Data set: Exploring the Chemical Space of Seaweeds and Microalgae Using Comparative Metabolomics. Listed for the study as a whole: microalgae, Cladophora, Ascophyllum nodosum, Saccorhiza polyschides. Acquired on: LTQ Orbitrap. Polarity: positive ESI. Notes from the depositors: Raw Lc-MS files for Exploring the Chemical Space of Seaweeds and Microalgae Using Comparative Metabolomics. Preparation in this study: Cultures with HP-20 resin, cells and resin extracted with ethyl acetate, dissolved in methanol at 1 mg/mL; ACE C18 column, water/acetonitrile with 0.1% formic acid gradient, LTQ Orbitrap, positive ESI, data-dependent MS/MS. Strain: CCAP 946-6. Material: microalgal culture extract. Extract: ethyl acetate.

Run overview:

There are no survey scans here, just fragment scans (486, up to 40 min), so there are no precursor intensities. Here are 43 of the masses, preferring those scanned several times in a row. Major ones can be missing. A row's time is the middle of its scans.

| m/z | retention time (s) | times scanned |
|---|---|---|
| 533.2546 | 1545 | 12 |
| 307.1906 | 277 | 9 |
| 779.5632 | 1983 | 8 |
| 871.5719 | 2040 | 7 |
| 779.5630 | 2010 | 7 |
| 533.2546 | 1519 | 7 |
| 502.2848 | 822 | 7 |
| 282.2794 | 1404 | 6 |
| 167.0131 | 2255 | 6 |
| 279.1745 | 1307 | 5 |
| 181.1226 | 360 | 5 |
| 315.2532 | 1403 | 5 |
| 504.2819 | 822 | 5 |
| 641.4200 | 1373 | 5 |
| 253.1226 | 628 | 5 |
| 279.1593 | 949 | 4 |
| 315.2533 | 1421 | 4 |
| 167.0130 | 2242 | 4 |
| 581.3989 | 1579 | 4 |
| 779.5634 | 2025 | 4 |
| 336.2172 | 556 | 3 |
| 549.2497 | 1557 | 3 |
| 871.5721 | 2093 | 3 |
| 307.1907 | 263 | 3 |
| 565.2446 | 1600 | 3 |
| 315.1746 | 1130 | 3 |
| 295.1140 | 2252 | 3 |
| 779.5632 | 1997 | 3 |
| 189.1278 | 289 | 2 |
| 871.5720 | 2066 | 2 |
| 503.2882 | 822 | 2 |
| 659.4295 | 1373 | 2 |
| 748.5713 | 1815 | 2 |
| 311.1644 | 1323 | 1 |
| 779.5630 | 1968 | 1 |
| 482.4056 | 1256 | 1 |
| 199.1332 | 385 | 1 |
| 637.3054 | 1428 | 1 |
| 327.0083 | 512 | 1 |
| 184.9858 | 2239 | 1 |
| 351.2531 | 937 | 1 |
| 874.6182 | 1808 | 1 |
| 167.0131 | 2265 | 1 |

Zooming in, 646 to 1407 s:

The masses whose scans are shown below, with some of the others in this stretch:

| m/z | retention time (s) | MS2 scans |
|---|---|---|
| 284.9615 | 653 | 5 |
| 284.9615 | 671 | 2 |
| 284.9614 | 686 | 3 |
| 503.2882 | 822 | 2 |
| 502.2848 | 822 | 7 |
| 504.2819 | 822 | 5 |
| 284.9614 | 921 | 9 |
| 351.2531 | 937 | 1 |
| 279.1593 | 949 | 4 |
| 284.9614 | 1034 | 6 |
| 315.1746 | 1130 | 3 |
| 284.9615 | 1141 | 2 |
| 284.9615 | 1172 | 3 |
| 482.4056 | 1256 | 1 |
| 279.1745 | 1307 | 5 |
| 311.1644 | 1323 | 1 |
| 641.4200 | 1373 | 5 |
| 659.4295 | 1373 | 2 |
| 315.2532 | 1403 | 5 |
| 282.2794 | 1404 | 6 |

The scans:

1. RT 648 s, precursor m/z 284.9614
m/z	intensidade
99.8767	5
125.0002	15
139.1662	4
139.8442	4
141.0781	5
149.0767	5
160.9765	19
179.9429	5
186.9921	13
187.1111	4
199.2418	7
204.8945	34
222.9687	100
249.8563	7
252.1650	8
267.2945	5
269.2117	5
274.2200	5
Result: Likely Tris(2-chloroethyl) phosphate, O=P(OCCCl)(OCCCl)OCCCl (C6H12Cl3O4P, [M+H]+). Confidence 0.78. Class: Organic phosphoric acids and derivatives. This scan alone may not settle the call.
Possible structures for C6H12Cl3O4P [M+H]+ (probability):
- Tris(2-chloroethyl) phosphate, O=P(OCCCl)(OCCCl)OCCCl, p=0.78
- none of these, p=0.22

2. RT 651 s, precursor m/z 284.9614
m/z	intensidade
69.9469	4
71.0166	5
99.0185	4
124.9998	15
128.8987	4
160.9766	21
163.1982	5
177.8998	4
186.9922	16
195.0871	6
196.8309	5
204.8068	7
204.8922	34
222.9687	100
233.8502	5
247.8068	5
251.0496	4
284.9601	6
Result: Likely Tris(2-chloroethyl) phosphate, O=P(OCCCl)(OCCCl)OCCCl (C6H12Cl3O4P, [M+H]+). Confidence 0.78. Class: Organic phosphoric acids and derivatives. This scan alone may not settle the call.
Possible structures for C6H12Cl3O4P [M+H]+ (probability):
- Tris(2-chloroethyl) phosphate, O=P(OCCCl)(OCCCl)OCCCl, p=0.78
- none of these, p=0.22

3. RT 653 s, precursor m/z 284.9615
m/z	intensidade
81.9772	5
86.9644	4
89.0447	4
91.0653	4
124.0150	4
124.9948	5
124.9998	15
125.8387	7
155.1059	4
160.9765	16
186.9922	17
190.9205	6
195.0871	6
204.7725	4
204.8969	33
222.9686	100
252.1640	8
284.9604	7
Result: Likely Tris(2-chloroethyl) phosphate, O=P(OCCCl)(OCCCl)OCCCl (C6H12Cl3O4P, [M+H]+). Confidence 0.84. Class: Organic phosphoric acids and derivatives.
Possible structures for C6H12Cl3O4P [M+H]+ (probability):
- Tris(2-chloroethyl) phosphate, O=P(OCCCl)(OCCCl)OCCCl, p=0.84
- none of these, p=0.16

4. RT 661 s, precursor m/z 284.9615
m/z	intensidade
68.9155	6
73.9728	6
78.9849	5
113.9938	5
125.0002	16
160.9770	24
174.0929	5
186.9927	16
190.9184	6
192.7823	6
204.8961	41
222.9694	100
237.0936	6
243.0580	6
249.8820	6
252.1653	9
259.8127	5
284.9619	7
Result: Likely Tris(2-chloroethyl) phosphate, O=P(OCCCl)(OCCCl)OCCCl (C6H12Cl3O4P, [M+H]+).

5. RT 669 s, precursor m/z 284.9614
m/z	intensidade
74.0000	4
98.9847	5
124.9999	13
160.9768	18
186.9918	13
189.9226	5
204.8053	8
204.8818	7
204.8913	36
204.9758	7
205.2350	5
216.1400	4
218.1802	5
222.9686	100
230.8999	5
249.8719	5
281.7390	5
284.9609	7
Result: Likely Tris(2-chloroethyl) phosphate, O=P(OCCCl)(OCCCl)OCCCl (C6H12Cl3O4P, [M+H]+). Confidence 0.78. Class: Organic phosphoric acids and derivatives. This scan alone may not settle the call.
Possible structures for C6H12Cl3O4P [M+H]+ (probability):
- Tris(2-chloroethyl) phosphate, O=P(OCCCl)(OCCCl)OCCCl, p=0.78
- none of these, p=0.22

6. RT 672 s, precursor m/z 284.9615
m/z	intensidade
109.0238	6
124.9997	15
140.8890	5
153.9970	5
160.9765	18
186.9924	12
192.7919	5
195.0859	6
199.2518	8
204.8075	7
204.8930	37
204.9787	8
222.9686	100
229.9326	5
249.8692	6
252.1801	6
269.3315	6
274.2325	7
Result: Likely Tris(2-chloroethyl) phosphate, O=P(OCCCl)(OCCCl)OCCCl (C6H12Cl3O4P, [M+H]+). Confidence 0.84. Class: Organic phosphoric acids and derivatives.
Possible structures for C6H12Cl3O4P [M+H]+ (probability):
- Tris(2-chloroethyl) phosphate, O=P(OCCCl)(OCCCl)OCCCl, p=0.84
- none of these, p=0.16

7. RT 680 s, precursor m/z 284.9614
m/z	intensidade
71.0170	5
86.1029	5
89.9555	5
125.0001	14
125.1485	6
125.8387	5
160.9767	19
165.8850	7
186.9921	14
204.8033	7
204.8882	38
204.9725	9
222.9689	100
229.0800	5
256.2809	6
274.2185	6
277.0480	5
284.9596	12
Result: Likely Tris(2-chloroethyl) phosphate, O=P(OCCCl)(OCCCl)OCCCl (C6H12Cl3O4P, [M+H]+). Confidence 0.84. Class: Organic phosphoric acids and derivatives.
Possible structures for C6H12Cl3O4P [M+H]+ (probability):
- Tris(2-chloroethyl) phosphate, O=P(OCCCl)(OCCCl)OCCCl, p=0.84
- none of these, p=0.16

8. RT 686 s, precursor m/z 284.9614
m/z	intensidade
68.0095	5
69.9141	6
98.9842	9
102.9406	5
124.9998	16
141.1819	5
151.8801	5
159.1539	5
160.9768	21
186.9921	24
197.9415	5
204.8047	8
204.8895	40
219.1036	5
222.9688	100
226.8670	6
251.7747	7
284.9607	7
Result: Likely Tris(2-chloroethyl) phosphate, O=P(OCCCl)(OCCCl)OCCCl (C6H12Cl3O4P, [M+H]+). Confidence 0.78. Class: Organic phosphoric acids and derivatives. This scan alone may not settle the call.
Possible structures for C6H12Cl3O4P [M+H]+ (probability):
- Tris(2-chloroethyl) phosphate, O=P(OCCCl)(OCCCl)OCCCl, p=0.78
- none of these, p=0.22

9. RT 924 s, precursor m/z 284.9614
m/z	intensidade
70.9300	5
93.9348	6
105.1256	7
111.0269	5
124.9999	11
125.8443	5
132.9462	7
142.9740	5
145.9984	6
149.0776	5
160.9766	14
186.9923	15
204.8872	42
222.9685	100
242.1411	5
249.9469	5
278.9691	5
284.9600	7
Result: Likely Tris(2-chloroethyl) phosphate, O=P(OCCCl)(OCCCl)OCCCl (C6H12Cl3O4P, [M+H]+). Confidence 0.78. Class: Organic phosphoric acids and derivatives. This scan alone may not settle the call.
Possible structures for C6H12Cl3O4P [M+H]+ (probability):
- Tris(2-chloroethyl) phosphate, O=P(OCCCl)(OCCCl)OCCCl, p=0.78
- none of these, p=0.22

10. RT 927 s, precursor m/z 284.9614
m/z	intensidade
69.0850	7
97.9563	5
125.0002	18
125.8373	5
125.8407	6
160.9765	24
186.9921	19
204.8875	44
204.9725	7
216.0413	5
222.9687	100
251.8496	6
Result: Likely Tris(2-chloroethyl) phosphate, O=P(OCCCl)(OCCCl)OCCCl (C6H12Cl3O4P, [M+H]+). Confidence 0.82.
Possible structures for C6H12Cl3O4P [M+H]+ (probability):
- Tris(2-chloroethyl) phosphate, O=P(OCCCl)(OCCCl)OCCCl, p=0.82
- none of these, p=0.18

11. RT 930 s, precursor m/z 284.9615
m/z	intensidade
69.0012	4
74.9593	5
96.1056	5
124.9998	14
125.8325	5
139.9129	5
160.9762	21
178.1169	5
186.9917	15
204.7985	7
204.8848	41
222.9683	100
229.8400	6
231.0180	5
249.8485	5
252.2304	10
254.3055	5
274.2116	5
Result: Likely Tris(2-chloroethyl) phosphate, O=P(OCCCl)(OCCCl)OCCCl (C6H12Cl3O4P, [M+H]+). This scan alone may not settle the call. Confidence 0.84.
Possible structures for C6H12Cl3O4P [M+H]+ (probability):
- Tris(2-chloroethyl) phosphate, O=P(OCCCl)(OCCCl)OCCCl, p=0.84
- none of these, p=0.16

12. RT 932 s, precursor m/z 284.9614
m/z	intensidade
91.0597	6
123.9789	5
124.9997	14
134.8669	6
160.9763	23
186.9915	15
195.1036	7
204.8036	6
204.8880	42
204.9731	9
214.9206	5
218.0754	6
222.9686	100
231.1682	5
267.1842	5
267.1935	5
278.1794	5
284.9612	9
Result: Tentatively Tris(2-chloroethyl) phosphate, O=P(OCCCl)(OCCCl)OCCCl (C6H12Cl3O4P, [M+H]+). This scan alone may not settle the call. Confidence 0.67.
Possible structures for C6H12Cl3O4P [M+H]+ (probability):
- Tris(2-chloroethyl) phosphate, O=P(OCCCl)(OCCCl)OCCCl, p=0.67
- 2-[bis(2-chloroethoxy)phosphoryl]ethyl hypochlorite, O=P(CCOCl)(OCCCl)OCCCl, p=0.03
- none of these, p=0.30

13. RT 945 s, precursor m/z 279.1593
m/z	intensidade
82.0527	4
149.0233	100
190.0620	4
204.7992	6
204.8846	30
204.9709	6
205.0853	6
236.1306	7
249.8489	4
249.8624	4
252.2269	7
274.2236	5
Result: Tentatively Dibutyl phthalate, CCCCOC(=O)c1ccccc1C(=O)OCCCC or a related isomer (C16H22O4, [M+H]+). Confidence 0.63. Class: Benzene and substituted derivatives.
Possible structures for C16H22O4 [M+H]+ (probability):
- Dibutyl phthalate, CCCCOC(=O)c1ccccc1C(=O)OCCCC, p=0.34
- Butyl isobutyl phthalate, CCCCOC(=O)c1ccccc1C(=O)OCC(C)C, p=0.06
- Diisobutyl phthalate, CC(C)COC(=O)c1ccccc1C(=O)OCC(C)C, p=0.03
- none of these, p=0.57

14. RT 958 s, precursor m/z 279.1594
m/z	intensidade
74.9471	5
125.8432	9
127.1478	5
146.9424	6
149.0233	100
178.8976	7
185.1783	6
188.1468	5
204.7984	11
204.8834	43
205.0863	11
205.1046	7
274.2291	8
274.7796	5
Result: Tentatively Dibutyl phthalate, CCCCOC(=O)c1ccccc1C(=O)OCCCC or a related isomer (C16H22O4, [M+H]+). Confidence 0.65. Class: Benzene and substituted derivatives.
Possible structures for C16H22O4 [M+H]+ (probability):
- Dibutyl phthalate, CCCCOC(=O)c1ccccc1C(=O)OCCCC, p=0.43
- Butyl isobutyl phthalate, CCCCOC(=O)c1ccccc1C(=O)OCC(C)C, p=0.06
- Diisobutyl phthalate, CC(C)COC(=O)c1ccccc1C(=O)OCC(C)C, p=0.03
- none of these, p=0.48

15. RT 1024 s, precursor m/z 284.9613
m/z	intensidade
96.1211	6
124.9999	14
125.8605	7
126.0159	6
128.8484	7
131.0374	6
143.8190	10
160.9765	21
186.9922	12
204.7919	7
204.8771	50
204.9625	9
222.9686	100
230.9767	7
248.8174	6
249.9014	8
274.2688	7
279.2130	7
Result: Tentatively Tris(2-chloroethyl) phosphate, O=P(OCCCl)(OCCCl)OCCCl (C6H12Cl3O4P, [M+H]+). Confidence 0.61. Class: Organic phosphoric acids and derivatives.
Possible structures for C6H12Cl3O4P [M+H]+ (probability):
- Tris(2-chloroethyl) phosphate, O=P(OCCCl)(OCCCl)OCCCl, p=0.61
- none of these, p=0.39

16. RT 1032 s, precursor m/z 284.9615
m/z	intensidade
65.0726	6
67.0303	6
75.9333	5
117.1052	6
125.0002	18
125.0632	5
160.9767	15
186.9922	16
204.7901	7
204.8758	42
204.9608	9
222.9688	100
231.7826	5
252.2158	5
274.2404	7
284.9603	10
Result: Likely Tris(2-chloroethyl) phosphate, O=P(OCCCl)(OCCCl)OCCCl (C6H12Cl3O4P, [M+H]+). Confidence 0.78. Class: Organic phosphoric acids and derivatives. This scan alone may not settle the call.
Possible structures for C6H12Cl3O4P [M+H]+ (probability):
- Tris(2-chloroethyl) phosphate, O=P(OCCCl)(OCCCl)OCCCl, p=0.78
- none of these, p=0.22

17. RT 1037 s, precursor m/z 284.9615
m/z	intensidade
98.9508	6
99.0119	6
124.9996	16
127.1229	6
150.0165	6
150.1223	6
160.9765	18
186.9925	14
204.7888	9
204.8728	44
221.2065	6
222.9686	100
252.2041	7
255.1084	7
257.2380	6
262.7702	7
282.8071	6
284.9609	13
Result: Likely Tris(2-chloroethyl) phosphate, O=P(OCCCl)(OCCCl)OCCCl (C6H12Cl3O4P, [M+H]+). Confidence 0.84. Class: Organic phosphoric acids and derivatives.
Possible structures for C6H12Cl3O4P [M+H]+ (probability):
- Tris(2-chloroethyl) phosphate, O=P(OCCCl)(OCCCl)OCCCl, p=0.84
- none of these, p=0.16

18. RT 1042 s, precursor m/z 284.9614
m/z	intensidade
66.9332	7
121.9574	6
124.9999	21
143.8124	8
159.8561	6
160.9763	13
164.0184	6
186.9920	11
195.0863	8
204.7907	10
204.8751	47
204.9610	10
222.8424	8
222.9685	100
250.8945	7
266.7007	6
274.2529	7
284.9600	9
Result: Likely Tris(2-chloroethyl) phosphate, O=P(OCCCl)(OCCCl)OCCCl (C6H12Cl3O4P, [M+H]+). Confidence 0.84. Class: Organic phosphoric acids and derivatives.
Possible structures for C6H12Cl3O4P [M+H]+ (probability):
- Tris(2-chloroethyl) phosphate, O=P(OCCCl)(OCCCl)OCCCl, p=0.84
- none of these, p=0.16

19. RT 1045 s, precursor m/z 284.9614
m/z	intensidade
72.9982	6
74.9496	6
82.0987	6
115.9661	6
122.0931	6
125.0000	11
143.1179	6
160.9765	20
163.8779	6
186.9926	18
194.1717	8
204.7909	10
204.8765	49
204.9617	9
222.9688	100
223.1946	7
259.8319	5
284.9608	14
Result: Likely Tris(2-chloroethyl) phosphate, O=P(OCCCl)(OCCCl)OCCCl (C6H12Cl3O4P, [M+H]+). Confidence 0.84. Class: Organic phosphoric acids and derivatives.
Possible structures for C6H12Cl3O4P [M+H]+ (probability):
- Tris(2-chloroethyl) phosphate, O=P(OCCCl)(OCCCl)OCCCl, p=0.84
- none of these, p=0.16

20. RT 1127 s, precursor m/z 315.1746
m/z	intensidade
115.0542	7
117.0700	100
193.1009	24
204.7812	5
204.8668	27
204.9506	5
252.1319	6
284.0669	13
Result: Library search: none. Formula candidates: C23H23O+ 0.18. Low-mass fragments fit 117.0700 C9H9+, 115.0542 C9H7+.

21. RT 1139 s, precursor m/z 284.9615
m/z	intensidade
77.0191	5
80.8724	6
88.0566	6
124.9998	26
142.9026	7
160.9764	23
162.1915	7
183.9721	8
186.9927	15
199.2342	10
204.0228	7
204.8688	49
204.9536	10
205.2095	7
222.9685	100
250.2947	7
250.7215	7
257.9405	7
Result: Likely Tris(2-chloroethyl) phosphate, O=P(OCCCl)(OCCCl)OCCCl (C6H12Cl3O4P, [M+H]+). Confidence 0.84. Class: Organic phosphoric acids and derivatives.
Possible structures for C6H12Cl3O4P [M+H]+ (probability):
- Tris(2-chloroethyl) phosphate, O=P(OCCCl)(OCCCl)OCCCl, p=0.84
- none of these, p=0.16

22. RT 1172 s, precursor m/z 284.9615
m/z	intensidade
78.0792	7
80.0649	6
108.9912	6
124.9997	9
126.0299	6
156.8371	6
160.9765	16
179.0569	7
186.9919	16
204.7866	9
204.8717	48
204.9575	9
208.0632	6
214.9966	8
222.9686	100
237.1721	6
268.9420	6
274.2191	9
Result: Likely Tris(2-chloroethyl) phosphate, O=P(OCCCl)(OCCCl)OCCCl (C6H12Cl3O4P, [M+H]+). Confidence 0.84.
Possible structures for C6H12Cl3O4P [M+H]+ (probability):
- Tris(2-chloroethyl) phosphate, O=P(OCCCl)(OCCCl)OCCCl, p=0.84
- none of these, p=0.16

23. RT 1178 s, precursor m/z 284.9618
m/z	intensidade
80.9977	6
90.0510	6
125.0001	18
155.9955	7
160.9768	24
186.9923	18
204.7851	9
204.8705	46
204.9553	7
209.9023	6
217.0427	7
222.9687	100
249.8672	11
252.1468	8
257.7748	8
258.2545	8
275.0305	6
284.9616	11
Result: Tentatively Tris(2-chloroethyl) phosphate, O=P(OCCCl)(OCCCl)OCCCl (C6H12Cl3O4P, [M+H]+).

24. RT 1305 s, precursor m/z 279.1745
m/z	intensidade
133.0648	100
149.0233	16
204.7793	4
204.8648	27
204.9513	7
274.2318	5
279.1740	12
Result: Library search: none. Formula candidates: C20H23O+ 0.09.

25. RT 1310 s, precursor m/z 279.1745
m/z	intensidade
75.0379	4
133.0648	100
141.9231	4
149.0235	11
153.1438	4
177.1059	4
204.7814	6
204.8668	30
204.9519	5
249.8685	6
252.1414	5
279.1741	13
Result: The ion is C20H23O+. This scan alone may not settle the call. Confidence 0.97.

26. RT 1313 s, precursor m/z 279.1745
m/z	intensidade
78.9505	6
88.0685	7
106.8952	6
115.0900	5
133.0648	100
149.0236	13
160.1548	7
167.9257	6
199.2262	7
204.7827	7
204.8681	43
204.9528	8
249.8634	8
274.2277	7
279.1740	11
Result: The ion is C20H23O+. This scan alone may not settle the call. Confidence 0.97.

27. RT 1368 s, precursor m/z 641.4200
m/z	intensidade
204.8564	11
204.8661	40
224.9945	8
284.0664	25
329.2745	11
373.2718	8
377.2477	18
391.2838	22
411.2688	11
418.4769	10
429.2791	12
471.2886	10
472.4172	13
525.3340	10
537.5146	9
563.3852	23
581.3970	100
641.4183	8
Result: Tentative composition C42H57O5+.

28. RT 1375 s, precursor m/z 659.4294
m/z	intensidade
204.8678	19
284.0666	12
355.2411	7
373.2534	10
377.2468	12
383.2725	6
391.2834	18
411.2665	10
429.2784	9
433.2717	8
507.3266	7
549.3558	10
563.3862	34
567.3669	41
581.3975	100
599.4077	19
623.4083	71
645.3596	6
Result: Tentatively Fucoxanthin, CC(=O)OC1CC(C)(C)C(=C=CC(C)=CC=CC(C)=CC=CC=C(C)C=CC=C(C)C(=O)CC23OC2(C)CC(O)CC3(C)C)C(C)(O)C1 (C42H58O6, [M+H]+). Confidence 0.68.
Possible structures for C42H58O6 [M+H]+ (probability):
- Fucoxanthin, CC(=O)OC1CC(C)(C)C(=C=CC(C)=CC=CC(C)=CC=CC=C(C)C=CC=C(C)C(=O)CC23OC2(C)CC(O)CC3(C)C)C(C)(O)C1, p=0.68
- none of these, p=0.32

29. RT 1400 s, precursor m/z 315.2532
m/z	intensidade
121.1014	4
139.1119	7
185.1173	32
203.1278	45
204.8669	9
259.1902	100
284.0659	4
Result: [M+H]+ of C18H34O4. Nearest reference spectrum Dibutyl sebacate, CCCCOC(=O)CCCCCCCCC(=O)OCCCC; the fit is partial, so an isomer is as likely. (Lipids and lipid-like molecules / Fatty Acyls)

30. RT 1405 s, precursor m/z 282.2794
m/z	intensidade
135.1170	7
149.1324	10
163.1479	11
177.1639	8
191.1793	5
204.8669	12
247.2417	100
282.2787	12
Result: The ion is C18H36NO+. Confidence 1.00. Class: Fatty Acyls.

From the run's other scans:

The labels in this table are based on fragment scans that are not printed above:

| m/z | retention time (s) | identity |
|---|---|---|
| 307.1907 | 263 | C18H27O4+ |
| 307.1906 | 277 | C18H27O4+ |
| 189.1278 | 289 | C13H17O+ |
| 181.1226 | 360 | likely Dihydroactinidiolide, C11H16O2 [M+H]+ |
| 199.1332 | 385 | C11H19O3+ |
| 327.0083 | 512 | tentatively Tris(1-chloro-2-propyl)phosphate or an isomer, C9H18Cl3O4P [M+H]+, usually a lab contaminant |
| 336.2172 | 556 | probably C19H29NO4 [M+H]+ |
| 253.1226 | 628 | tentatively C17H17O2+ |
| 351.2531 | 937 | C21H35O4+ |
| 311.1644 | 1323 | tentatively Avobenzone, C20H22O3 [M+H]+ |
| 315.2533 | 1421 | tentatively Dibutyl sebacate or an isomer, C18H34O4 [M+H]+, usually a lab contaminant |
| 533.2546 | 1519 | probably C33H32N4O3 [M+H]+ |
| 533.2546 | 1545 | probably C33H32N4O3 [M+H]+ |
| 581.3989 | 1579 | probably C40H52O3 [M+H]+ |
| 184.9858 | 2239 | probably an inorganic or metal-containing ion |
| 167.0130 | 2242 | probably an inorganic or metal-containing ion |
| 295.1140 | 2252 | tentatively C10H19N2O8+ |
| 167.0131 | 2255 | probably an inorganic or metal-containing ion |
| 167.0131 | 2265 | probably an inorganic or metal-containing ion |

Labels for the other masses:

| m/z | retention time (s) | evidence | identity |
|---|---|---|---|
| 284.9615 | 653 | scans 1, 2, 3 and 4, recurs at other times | likely Tris(2-chloroethyl) phosphate, C6H12Cl3O4P [M+H]+, usually a lab contaminant (perhaps background, or a peak's tail) |
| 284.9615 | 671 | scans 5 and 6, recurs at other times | likely Tris(2-chloroethyl) phosphate, C6H12Cl3O4P [M+H]+, usually a lab contaminant (perhaps background, or a peak's tail) |
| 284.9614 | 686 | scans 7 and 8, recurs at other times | likely Tris(2-chloroethyl) phosphate, C6H12Cl3O4P [M+H]+, usually a lab contaminant (perhaps background, or a peak's tail) |
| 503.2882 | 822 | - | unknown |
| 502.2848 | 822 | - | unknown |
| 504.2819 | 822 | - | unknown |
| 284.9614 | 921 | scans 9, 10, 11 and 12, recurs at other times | likely Tris(2-chloroethyl) phosphate, C6H12Cl3O4P [M+H]+, usually a lab contaminant (perhaps background, or a peak's tail) |
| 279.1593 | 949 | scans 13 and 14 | tentatively Dibutyl phthalate or an isomer, C16H22O4 [M+H]+, usually a lab contaminant |
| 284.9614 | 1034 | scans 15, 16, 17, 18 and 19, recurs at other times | likely Tris(2-chloroethyl) phosphate, C6H12Cl3O4P [M+H]+, usually a lab contaminant (perhaps background, or a peak's tail) |
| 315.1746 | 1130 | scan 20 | unknown |
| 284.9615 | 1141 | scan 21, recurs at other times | likely Tris(2-chloroethyl) phosphate, C6H12Cl3O4P [M+H]+, usually a lab contaminant (perhaps background, or a peak's tail) |
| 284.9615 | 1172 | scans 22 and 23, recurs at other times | likely Tris(2-chloroethyl) phosphate, C6H12Cl3O4P [M+H]+, usually a lab contaminant (perhaps background, or a peak's tail) |
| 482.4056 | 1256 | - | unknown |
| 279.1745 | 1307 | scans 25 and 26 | probably C20H23O+ |
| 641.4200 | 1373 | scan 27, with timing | probably [M+H-H2O]+ of the molecule that gives 659.4295 (tentatively Fucoxanthin) |
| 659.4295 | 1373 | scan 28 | tentatively Fucoxanthin, C42H58O6 [M+H]+ |
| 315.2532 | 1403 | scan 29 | tentatively Dibutyl sebacate or an isomer, C18H34O4 [M+H]+, usually a lab contaminant |
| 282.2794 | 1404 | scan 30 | C18H36NO+ |
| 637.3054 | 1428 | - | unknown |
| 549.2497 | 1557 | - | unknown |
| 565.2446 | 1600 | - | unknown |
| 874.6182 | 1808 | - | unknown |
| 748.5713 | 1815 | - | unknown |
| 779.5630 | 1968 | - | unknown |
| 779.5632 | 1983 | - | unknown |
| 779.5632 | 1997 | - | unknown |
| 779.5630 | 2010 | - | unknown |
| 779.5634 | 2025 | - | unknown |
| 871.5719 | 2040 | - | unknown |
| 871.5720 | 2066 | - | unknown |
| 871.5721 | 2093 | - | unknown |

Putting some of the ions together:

- At 1373 s, 2 masses probably come from one molecule, tentatively Fucoxanthin (C42H58O6): 659.4295 [M+H]+ and 641.4200 [M+H-H2O]+.